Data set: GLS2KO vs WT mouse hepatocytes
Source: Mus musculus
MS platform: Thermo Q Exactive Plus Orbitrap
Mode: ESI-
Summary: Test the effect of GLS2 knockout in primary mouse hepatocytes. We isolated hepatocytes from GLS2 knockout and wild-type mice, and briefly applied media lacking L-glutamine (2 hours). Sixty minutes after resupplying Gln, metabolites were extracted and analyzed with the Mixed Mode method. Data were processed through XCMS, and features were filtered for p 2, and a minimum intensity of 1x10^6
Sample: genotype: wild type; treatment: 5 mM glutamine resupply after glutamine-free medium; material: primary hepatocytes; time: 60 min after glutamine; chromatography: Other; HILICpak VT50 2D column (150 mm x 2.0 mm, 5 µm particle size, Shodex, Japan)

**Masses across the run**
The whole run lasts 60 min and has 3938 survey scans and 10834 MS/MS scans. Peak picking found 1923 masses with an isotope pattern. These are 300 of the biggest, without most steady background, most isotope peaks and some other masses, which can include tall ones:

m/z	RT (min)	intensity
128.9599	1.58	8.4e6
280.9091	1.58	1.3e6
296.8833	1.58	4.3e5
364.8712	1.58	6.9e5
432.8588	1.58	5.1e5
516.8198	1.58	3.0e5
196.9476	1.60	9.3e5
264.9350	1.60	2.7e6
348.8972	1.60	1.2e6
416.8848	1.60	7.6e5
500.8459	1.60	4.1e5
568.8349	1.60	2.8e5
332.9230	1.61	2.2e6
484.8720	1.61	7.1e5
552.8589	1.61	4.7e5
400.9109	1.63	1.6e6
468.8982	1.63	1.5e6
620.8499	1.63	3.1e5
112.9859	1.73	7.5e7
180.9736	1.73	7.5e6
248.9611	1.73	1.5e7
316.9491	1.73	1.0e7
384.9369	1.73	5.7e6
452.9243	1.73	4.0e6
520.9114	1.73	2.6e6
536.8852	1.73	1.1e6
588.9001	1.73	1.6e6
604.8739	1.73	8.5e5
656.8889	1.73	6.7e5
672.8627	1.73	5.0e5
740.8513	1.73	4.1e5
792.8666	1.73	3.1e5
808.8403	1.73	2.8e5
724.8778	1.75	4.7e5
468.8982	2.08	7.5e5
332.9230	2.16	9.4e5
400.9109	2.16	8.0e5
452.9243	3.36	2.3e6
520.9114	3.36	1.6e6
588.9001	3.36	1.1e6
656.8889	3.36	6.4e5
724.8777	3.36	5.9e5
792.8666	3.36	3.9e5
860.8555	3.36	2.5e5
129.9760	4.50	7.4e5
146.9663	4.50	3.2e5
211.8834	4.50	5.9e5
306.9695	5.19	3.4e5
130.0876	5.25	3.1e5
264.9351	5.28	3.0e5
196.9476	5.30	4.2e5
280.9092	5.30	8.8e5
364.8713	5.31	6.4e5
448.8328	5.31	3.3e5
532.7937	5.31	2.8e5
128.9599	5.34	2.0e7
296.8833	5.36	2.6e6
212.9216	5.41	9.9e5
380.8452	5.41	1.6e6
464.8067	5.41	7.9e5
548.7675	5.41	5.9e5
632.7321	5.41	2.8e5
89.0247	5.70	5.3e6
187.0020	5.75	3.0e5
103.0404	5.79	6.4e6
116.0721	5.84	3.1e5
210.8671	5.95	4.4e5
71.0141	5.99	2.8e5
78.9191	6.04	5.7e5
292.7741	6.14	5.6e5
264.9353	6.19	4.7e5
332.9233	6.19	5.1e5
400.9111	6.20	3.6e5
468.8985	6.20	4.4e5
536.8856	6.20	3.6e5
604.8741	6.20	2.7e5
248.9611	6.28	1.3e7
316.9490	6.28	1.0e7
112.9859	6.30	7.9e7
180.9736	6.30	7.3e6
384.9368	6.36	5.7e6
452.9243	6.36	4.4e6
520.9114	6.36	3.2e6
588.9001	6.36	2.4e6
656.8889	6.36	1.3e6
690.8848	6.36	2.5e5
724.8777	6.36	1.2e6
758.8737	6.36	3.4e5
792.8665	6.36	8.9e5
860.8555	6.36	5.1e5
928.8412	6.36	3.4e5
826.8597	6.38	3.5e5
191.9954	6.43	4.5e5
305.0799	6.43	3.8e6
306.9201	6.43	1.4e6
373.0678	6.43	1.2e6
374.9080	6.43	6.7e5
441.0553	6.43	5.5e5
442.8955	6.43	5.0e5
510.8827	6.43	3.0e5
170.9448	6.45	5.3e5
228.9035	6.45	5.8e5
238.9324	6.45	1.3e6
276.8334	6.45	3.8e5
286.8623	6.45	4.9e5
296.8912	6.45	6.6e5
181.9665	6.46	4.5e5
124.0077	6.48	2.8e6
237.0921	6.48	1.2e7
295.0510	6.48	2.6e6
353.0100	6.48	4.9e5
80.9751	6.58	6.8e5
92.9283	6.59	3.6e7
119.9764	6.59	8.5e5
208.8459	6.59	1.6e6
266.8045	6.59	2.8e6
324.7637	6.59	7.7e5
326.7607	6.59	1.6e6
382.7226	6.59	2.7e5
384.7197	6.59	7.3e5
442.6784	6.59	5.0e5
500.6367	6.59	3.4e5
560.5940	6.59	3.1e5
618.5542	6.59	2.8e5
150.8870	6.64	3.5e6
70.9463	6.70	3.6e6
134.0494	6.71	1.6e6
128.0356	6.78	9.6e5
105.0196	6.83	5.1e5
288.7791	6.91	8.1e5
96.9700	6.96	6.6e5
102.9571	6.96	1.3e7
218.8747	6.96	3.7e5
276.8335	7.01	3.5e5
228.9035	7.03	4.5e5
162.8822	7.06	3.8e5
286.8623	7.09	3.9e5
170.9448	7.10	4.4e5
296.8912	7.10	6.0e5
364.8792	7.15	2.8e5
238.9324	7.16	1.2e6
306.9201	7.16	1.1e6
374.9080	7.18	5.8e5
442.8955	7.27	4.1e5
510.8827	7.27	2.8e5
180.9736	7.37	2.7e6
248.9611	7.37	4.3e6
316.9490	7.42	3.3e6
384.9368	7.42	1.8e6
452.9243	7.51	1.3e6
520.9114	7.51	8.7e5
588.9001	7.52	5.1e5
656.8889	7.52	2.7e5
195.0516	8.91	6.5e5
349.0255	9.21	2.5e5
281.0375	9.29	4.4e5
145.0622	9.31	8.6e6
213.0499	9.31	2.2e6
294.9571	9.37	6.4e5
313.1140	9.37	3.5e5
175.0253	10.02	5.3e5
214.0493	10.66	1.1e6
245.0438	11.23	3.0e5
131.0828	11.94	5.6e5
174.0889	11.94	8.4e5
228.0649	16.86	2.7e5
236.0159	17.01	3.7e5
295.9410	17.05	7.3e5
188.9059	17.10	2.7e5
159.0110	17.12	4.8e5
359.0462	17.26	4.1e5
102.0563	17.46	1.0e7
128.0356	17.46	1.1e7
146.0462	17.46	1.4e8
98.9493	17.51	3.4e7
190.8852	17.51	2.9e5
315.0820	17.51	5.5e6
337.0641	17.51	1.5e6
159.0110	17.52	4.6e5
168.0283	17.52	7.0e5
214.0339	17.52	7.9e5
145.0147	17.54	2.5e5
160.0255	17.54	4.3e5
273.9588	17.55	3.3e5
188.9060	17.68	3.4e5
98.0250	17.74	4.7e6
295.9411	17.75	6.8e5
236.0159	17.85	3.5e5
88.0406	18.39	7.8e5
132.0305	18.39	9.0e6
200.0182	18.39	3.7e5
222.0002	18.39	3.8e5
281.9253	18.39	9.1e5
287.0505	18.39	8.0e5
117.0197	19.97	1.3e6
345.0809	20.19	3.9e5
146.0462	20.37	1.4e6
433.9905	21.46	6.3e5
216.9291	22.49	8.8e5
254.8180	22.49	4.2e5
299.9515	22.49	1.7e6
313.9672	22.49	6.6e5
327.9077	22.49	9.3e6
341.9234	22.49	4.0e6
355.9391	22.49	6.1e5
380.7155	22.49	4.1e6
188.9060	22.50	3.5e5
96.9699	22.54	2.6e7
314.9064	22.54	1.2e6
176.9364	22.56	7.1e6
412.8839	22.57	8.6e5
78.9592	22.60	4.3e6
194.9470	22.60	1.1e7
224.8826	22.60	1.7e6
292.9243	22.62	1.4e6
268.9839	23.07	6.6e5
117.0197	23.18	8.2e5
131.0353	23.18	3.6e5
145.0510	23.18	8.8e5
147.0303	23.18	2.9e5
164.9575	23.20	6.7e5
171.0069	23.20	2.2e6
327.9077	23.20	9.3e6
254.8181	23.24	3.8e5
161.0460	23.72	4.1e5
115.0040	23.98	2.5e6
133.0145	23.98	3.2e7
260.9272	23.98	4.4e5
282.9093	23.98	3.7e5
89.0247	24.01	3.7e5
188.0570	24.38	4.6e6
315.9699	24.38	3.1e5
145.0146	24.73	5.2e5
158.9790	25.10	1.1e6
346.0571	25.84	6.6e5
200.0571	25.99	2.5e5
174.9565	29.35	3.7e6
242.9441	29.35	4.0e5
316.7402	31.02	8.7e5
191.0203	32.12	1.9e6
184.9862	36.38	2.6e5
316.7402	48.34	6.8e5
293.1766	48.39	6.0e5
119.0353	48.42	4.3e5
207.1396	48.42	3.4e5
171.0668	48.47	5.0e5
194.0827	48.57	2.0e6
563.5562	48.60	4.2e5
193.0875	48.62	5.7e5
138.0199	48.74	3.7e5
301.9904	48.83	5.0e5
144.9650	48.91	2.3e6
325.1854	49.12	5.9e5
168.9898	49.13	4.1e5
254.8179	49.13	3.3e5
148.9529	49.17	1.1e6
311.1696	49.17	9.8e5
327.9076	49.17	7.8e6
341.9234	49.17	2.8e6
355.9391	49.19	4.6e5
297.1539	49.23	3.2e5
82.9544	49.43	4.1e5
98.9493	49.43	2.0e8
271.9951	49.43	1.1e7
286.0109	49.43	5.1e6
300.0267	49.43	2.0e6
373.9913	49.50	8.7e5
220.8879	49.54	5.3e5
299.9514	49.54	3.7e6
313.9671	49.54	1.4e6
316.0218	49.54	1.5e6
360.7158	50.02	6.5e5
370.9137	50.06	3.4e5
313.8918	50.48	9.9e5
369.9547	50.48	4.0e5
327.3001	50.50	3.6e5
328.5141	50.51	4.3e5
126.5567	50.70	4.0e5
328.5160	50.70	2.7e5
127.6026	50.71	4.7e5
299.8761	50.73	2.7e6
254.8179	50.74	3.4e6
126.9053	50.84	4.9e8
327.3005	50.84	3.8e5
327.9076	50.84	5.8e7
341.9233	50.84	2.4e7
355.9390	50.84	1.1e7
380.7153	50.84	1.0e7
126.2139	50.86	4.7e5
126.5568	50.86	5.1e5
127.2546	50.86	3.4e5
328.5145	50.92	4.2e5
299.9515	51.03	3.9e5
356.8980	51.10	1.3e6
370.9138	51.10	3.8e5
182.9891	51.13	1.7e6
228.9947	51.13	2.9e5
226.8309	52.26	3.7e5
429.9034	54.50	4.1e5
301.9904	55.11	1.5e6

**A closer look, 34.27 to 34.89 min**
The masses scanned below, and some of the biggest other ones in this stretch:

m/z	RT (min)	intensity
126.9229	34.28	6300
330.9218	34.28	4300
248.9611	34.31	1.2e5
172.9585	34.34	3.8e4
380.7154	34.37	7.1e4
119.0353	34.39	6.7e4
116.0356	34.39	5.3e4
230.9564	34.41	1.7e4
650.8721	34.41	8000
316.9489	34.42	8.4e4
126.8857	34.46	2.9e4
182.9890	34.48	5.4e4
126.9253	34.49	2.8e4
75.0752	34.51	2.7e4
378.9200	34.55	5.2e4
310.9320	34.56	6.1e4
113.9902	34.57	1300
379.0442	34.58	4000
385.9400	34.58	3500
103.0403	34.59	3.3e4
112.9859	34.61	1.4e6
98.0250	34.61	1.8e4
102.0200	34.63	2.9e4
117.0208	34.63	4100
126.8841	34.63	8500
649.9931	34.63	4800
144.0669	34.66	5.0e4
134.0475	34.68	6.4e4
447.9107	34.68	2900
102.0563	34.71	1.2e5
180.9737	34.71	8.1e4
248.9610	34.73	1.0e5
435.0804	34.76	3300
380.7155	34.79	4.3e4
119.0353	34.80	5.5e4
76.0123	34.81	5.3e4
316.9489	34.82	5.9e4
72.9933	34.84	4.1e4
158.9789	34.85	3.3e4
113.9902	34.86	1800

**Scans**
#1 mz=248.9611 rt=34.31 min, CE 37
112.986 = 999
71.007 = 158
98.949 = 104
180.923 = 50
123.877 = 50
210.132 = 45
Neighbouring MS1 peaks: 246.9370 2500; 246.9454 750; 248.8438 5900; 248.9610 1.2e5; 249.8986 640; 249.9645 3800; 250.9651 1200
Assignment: Reads as inorganic or metal-containing ion. Estimated probability 0.65.

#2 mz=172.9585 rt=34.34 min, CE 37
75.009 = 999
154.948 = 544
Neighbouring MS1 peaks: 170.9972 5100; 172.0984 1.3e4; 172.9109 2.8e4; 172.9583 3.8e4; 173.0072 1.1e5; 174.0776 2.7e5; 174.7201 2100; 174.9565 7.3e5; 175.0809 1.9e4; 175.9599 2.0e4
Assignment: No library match. No confident formula. Mass differences fit H2O to 154.948. The spectrum may be mixed.

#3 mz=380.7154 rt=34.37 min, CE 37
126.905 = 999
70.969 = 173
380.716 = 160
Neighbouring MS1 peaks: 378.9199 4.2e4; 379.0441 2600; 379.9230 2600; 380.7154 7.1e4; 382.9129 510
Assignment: Reads as inorganic or metal-containing ion. Estimated probability 0.65.

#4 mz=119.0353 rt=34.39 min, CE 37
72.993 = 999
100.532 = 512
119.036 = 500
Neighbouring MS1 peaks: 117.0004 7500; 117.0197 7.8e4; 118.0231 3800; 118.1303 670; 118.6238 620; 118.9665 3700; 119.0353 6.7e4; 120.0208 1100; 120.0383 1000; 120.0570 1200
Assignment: Composition C4H7O4-; not identified further. A better scan would help confirm this. Estimated probability 0.98.
Peak assignments: 72.993 = C2HO3- (C2H6O lost); 119.036 = C4H7O4- (precursor)

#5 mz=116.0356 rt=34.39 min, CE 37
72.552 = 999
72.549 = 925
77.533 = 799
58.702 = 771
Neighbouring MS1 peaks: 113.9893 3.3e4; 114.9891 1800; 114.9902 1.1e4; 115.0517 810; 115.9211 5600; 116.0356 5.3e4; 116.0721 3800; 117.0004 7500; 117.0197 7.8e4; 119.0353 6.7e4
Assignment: Tentative composition C4H6NO3-. A better scan would help confirm this. Some main peaks are unassigned, so the spectrum may be mixed.

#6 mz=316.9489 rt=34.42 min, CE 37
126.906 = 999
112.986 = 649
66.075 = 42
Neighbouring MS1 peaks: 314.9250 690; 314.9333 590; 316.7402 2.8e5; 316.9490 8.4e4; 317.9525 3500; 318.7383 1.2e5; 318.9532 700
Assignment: Reads as inorganic or metal-containing ion. A better scan would help confirm this. Estimated probability 0.78. The spectrum may be mixed.

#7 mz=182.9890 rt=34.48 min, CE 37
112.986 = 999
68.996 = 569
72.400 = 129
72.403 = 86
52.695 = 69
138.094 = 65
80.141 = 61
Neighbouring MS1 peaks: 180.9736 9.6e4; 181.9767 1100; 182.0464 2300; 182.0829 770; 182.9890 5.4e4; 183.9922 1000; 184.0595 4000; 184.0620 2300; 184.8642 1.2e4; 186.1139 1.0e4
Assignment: Composition C3HF6O2-; not identified further. Estimated probability 0.95.
Peak assignments: 68.996 = CF3- (C2HF3O2 lost); 112.986 = C2F3O2- (CHF3 lost)

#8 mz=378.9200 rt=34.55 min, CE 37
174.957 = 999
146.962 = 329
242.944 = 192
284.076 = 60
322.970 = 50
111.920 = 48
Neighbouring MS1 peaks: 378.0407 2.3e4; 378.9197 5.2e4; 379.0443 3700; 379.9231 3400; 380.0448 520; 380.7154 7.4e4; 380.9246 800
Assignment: Reads as inorganic or metal-containing ion. Estimated probability 0.80.

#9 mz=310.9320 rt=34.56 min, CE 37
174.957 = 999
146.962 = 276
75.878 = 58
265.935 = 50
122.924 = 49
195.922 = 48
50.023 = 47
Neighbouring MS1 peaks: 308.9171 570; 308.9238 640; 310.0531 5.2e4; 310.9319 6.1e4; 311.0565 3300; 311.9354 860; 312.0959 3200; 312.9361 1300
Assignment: Reads as inorganic or metal-containing ion. Estimated probability 0.65.

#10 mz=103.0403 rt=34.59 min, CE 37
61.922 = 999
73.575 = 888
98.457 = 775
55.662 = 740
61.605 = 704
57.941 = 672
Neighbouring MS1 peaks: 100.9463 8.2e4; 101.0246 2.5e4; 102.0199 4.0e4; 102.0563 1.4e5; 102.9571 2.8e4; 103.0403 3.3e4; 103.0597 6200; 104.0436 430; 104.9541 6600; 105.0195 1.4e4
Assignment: Composition C4H7O3-; not identified further. A better scan would help confirm this. Some main peaks are unassigned, so the spectrum may be mixed. The spectrum may be mixed.

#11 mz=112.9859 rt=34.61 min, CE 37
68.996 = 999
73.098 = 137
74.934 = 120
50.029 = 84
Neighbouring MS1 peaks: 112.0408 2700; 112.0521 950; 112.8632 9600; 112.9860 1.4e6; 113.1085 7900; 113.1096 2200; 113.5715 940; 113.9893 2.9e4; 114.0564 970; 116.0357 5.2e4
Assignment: [M-H]- of C2HF3O2; best candidate, uncertain: Trifluoroacetic acid, O=C(O)C(F)(F)F. Estimated probability 0.51.
Structure candidates for C2HF3O2 [M-H]-, most likely first: Trifluoroacetic acid, O=C(O)C(F)(F)F, p=0.51; 2,2-difluoro-2-hydroxyacetyl fluoride, O=C(F)C(O)(F)F, p=0.10; 3,3,4-trifluorodioxetane, FC1OOC1(F)F, p=0.05; none of these, p=0.34
Peak assignments: 68.996 = CF3- (CO2 lost)

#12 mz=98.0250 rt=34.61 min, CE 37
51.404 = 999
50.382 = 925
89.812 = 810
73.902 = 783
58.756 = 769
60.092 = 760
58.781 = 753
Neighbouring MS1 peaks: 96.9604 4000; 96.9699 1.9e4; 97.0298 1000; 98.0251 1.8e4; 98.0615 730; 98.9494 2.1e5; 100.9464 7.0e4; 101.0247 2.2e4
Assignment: Tentative composition C4H4NO2-. This ion alone may not settle the call. Some main peaks are unassigned, so the spectrum may be mixed.

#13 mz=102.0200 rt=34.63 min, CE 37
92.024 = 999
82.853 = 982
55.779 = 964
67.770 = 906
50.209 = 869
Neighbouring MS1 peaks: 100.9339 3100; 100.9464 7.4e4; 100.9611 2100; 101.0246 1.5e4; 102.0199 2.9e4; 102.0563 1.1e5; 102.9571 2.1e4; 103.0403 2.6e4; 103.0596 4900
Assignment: Composition C3H4NO3-; not identified further. A better scan would help confirm this. Some main peaks are unassigned, so the spectrum may be mixed. The spectrum may be mixed.

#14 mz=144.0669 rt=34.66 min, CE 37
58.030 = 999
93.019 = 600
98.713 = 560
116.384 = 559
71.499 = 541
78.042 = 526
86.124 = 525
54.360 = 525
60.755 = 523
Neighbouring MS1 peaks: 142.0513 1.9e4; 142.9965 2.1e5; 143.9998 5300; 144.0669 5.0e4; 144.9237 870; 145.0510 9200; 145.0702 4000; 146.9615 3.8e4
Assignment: Likely formula C6H11NO3 ([M-H]-, ion C6H10NO3-). Some main peaks are unassigned, so the spectrum may be mixed.

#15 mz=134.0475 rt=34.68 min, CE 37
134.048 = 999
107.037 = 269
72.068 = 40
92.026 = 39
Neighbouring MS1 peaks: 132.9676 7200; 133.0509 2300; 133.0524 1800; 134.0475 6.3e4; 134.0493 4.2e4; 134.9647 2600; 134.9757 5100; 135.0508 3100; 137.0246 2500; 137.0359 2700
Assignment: [M-H]- of C5H5N5; best candidate, uncertain: Adenine, Nc1nc[nH]c2ncnc1-2. Estimated probability 0.60.
Structure candidates for C5H5N5 [M-H]-, most likely first: Adenine, Nc1nc[nH]c2ncnc1-2, p=0.60; 1H-Pyrazolo[3,4-d]pyrimidin-4-amine, Nc1ncnc2[nH]ncc12, p=0.14; none of these, p=0.26
Peak assignments: 92.026 = C4H2N3- (CH2N2 lost); 107.037 = C4H3N4- (HCN lost); 134.048 = C5H4N5- (precursor)

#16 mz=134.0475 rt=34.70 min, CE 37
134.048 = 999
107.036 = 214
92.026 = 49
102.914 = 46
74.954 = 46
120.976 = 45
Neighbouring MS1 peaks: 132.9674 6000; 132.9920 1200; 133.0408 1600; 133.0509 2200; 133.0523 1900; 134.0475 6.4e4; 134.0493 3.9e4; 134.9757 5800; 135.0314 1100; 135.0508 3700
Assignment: [M-H]- of C5H5N5, probably Adenine, Nc1nc[nH]c2ncnc1-2. Estimated probability 0.90.
Structure candidates for C5H5N5 [M-H]-, most likely first: Adenine, Nc1nc[nH]c2ncnc1-2, p=0.90; none of these, p=0.10
Peak assignments: 92.026 = C4H2N3- (CH2N2 lost); 107.036 = C4H3N4- (HCN lost); 134.048 = C5H4N5- (precursor)

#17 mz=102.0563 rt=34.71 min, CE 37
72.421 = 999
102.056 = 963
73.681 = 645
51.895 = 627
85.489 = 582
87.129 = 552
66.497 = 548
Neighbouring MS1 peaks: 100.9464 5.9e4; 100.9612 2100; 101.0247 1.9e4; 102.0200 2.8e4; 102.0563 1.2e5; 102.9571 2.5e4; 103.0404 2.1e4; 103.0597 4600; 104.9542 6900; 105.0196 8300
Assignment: Tentative composition C4H8NO2-. May be an in-source fragment. Some main peaks are unassigned, so the spectrum may be mixed.

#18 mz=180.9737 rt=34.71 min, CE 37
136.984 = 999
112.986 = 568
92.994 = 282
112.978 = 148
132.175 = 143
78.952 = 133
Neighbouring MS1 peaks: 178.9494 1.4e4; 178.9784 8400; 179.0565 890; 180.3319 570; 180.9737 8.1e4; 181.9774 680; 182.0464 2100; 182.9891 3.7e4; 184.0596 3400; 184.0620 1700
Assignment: Reads as inorganic or metal-containing ion. Estimated probability 0.80.

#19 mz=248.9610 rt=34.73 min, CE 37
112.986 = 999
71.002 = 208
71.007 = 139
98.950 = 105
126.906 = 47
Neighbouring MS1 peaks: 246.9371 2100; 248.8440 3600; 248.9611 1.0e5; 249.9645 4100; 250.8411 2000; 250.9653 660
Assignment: Reads as inorganic or metal-containing ion. Estimated probability 0.65.

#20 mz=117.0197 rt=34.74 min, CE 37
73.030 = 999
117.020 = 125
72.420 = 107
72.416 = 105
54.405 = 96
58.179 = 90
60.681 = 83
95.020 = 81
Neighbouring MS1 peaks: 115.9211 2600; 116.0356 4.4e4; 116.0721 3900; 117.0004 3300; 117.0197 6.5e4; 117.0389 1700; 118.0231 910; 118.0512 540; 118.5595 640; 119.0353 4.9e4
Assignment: Composition C4H5O4-; not identified further. A better scan would help confirm this. Estimated probability 0.98.
Peak assignments: 73.030 = C3H5O2- (CO2 lost); 117.020 = C4H5O4- (precursor)

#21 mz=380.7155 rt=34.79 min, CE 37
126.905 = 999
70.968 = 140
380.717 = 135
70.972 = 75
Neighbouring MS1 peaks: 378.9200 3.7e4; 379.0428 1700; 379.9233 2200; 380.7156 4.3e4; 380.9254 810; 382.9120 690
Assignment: Reads as inorganic or metal-containing ion. Estimated probability 0.80.

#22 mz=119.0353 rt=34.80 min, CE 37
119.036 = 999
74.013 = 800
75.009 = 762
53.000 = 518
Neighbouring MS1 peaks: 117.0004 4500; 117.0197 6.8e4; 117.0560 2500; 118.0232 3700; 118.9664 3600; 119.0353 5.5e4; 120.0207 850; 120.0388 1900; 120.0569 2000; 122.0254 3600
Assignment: Composition C4H7O4-; not identified further.

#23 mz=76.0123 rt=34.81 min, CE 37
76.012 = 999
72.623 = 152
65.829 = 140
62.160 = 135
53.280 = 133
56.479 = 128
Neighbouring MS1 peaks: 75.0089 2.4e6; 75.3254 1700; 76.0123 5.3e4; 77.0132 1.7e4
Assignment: Composition C2H3O3-; not identified further. What was isolated is the M+1 isotope of that ion.

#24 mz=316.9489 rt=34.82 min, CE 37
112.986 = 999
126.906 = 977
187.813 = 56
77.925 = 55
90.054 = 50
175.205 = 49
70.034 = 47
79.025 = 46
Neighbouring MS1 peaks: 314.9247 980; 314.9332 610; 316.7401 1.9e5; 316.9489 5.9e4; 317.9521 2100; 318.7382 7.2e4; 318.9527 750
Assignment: Reads as inorganic or metal-containing ion. Estimated probability 0.65. The spectrum may be mixed.

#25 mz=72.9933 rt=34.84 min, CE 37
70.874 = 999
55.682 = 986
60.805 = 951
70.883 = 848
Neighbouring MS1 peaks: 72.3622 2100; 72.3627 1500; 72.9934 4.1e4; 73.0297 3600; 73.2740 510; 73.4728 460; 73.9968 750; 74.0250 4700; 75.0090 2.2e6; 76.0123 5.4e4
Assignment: Composition C2HO3-; not identified further. May be an in-source fragment. Some main peaks are unassigned, so the spectrum may be mixed.

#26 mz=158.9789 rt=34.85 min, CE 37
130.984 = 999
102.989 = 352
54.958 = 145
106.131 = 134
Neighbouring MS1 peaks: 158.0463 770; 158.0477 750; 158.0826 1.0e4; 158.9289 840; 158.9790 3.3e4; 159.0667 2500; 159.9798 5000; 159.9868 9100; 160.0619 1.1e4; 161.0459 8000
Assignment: Reads as magnesium adduct ion (MgC3H3O6-). A better scan would help confirm this. Estimated probability 0.84.

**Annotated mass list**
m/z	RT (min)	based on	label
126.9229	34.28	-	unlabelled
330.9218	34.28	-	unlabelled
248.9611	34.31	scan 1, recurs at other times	probably an inorganic or metal-containing ion (perhaps background, or a peak's tail)
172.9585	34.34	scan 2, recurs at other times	unlabelled (perhaps background, or a peak's tail)
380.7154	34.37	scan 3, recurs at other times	probably an inorganic or metal-containing ion (perhaps background, or a peak's tail)
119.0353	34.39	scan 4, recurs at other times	probably C4H7O4- (perhaps background, or a peak's tail)
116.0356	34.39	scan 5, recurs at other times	tentatively C4H6NO3- (the spectrum may be mixed) (perhaps background, or a peak's tail)
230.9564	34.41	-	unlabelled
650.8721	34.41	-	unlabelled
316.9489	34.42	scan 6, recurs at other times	probably an inorganic or metal-containing ion (perhaps background, or a peak's tail)
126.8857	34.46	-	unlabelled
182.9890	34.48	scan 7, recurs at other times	C3HF6O2- (perhaps background, or a peak's tail)
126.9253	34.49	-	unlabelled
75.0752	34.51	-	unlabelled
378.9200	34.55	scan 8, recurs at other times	probably an inorganic or metal-containing ion (perhaps background, or a peak's tail)
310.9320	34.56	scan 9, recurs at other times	probably an inorganic or metal-containing ion (perhaps background, or a peak's tail)
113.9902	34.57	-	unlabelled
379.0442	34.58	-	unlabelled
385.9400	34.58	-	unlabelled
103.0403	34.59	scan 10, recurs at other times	probably C4H7O3- (the spectrum may be mixed) (perhaps background, or a peak's tail)
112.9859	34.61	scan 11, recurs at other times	tentatively Trifluoroacetic acid, C2HF3O2 [M-H]-, usually a lab contaminant (perhaps background, or a peak's tail)
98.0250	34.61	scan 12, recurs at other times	tentatively C4H4NO2- (the spectrum may be mixed) (perhaps background, or a peak's tail)
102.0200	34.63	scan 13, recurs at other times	probably C3H4NO3- (the spectrum may be mixed) (perhaps background, or a peak's tail)
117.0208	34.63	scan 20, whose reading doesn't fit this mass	unlabelled
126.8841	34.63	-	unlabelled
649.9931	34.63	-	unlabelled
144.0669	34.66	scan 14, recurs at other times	probably C6H11NO3 [M-H]- (the spectrum may be mixed) (perhaps background, or a peak's tail)
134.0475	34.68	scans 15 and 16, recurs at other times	likely Adenine, C5H5N5 [M-H]- (perhaps background, or a peak's tail)
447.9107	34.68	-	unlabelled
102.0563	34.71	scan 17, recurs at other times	tentatively C4H8NO2- (the spectrum may be mixed) (perhaps background, or a peak's tail)
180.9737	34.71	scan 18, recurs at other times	probably an inorganic or metal-containing ion (perhaps background, or a peak's tail)
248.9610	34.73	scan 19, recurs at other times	probably an inorganic or metal-containing ion (perhaps background, or a peak's tail)
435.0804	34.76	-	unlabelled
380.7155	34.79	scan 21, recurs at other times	probably an inorganic or metal-containing ion (perhaps background, or a peak's tail)
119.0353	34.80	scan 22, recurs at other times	probably C4H7O4- (perhaps background, or a peak's tail)
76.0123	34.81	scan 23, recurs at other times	perhaps an isotope peak of C2H3O3- (perhaps background, or a peak's tail)
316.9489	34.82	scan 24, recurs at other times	probably an inorganic or metal-containing ion (perhaps background, or a peak's tail)
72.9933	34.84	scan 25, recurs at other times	probably C2HO3- (the spectrum may be mixed) (perhaps background, or a peak's tail)
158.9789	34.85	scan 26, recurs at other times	probably a magnesium adduct ion (perhaps background, or a peak's tail)
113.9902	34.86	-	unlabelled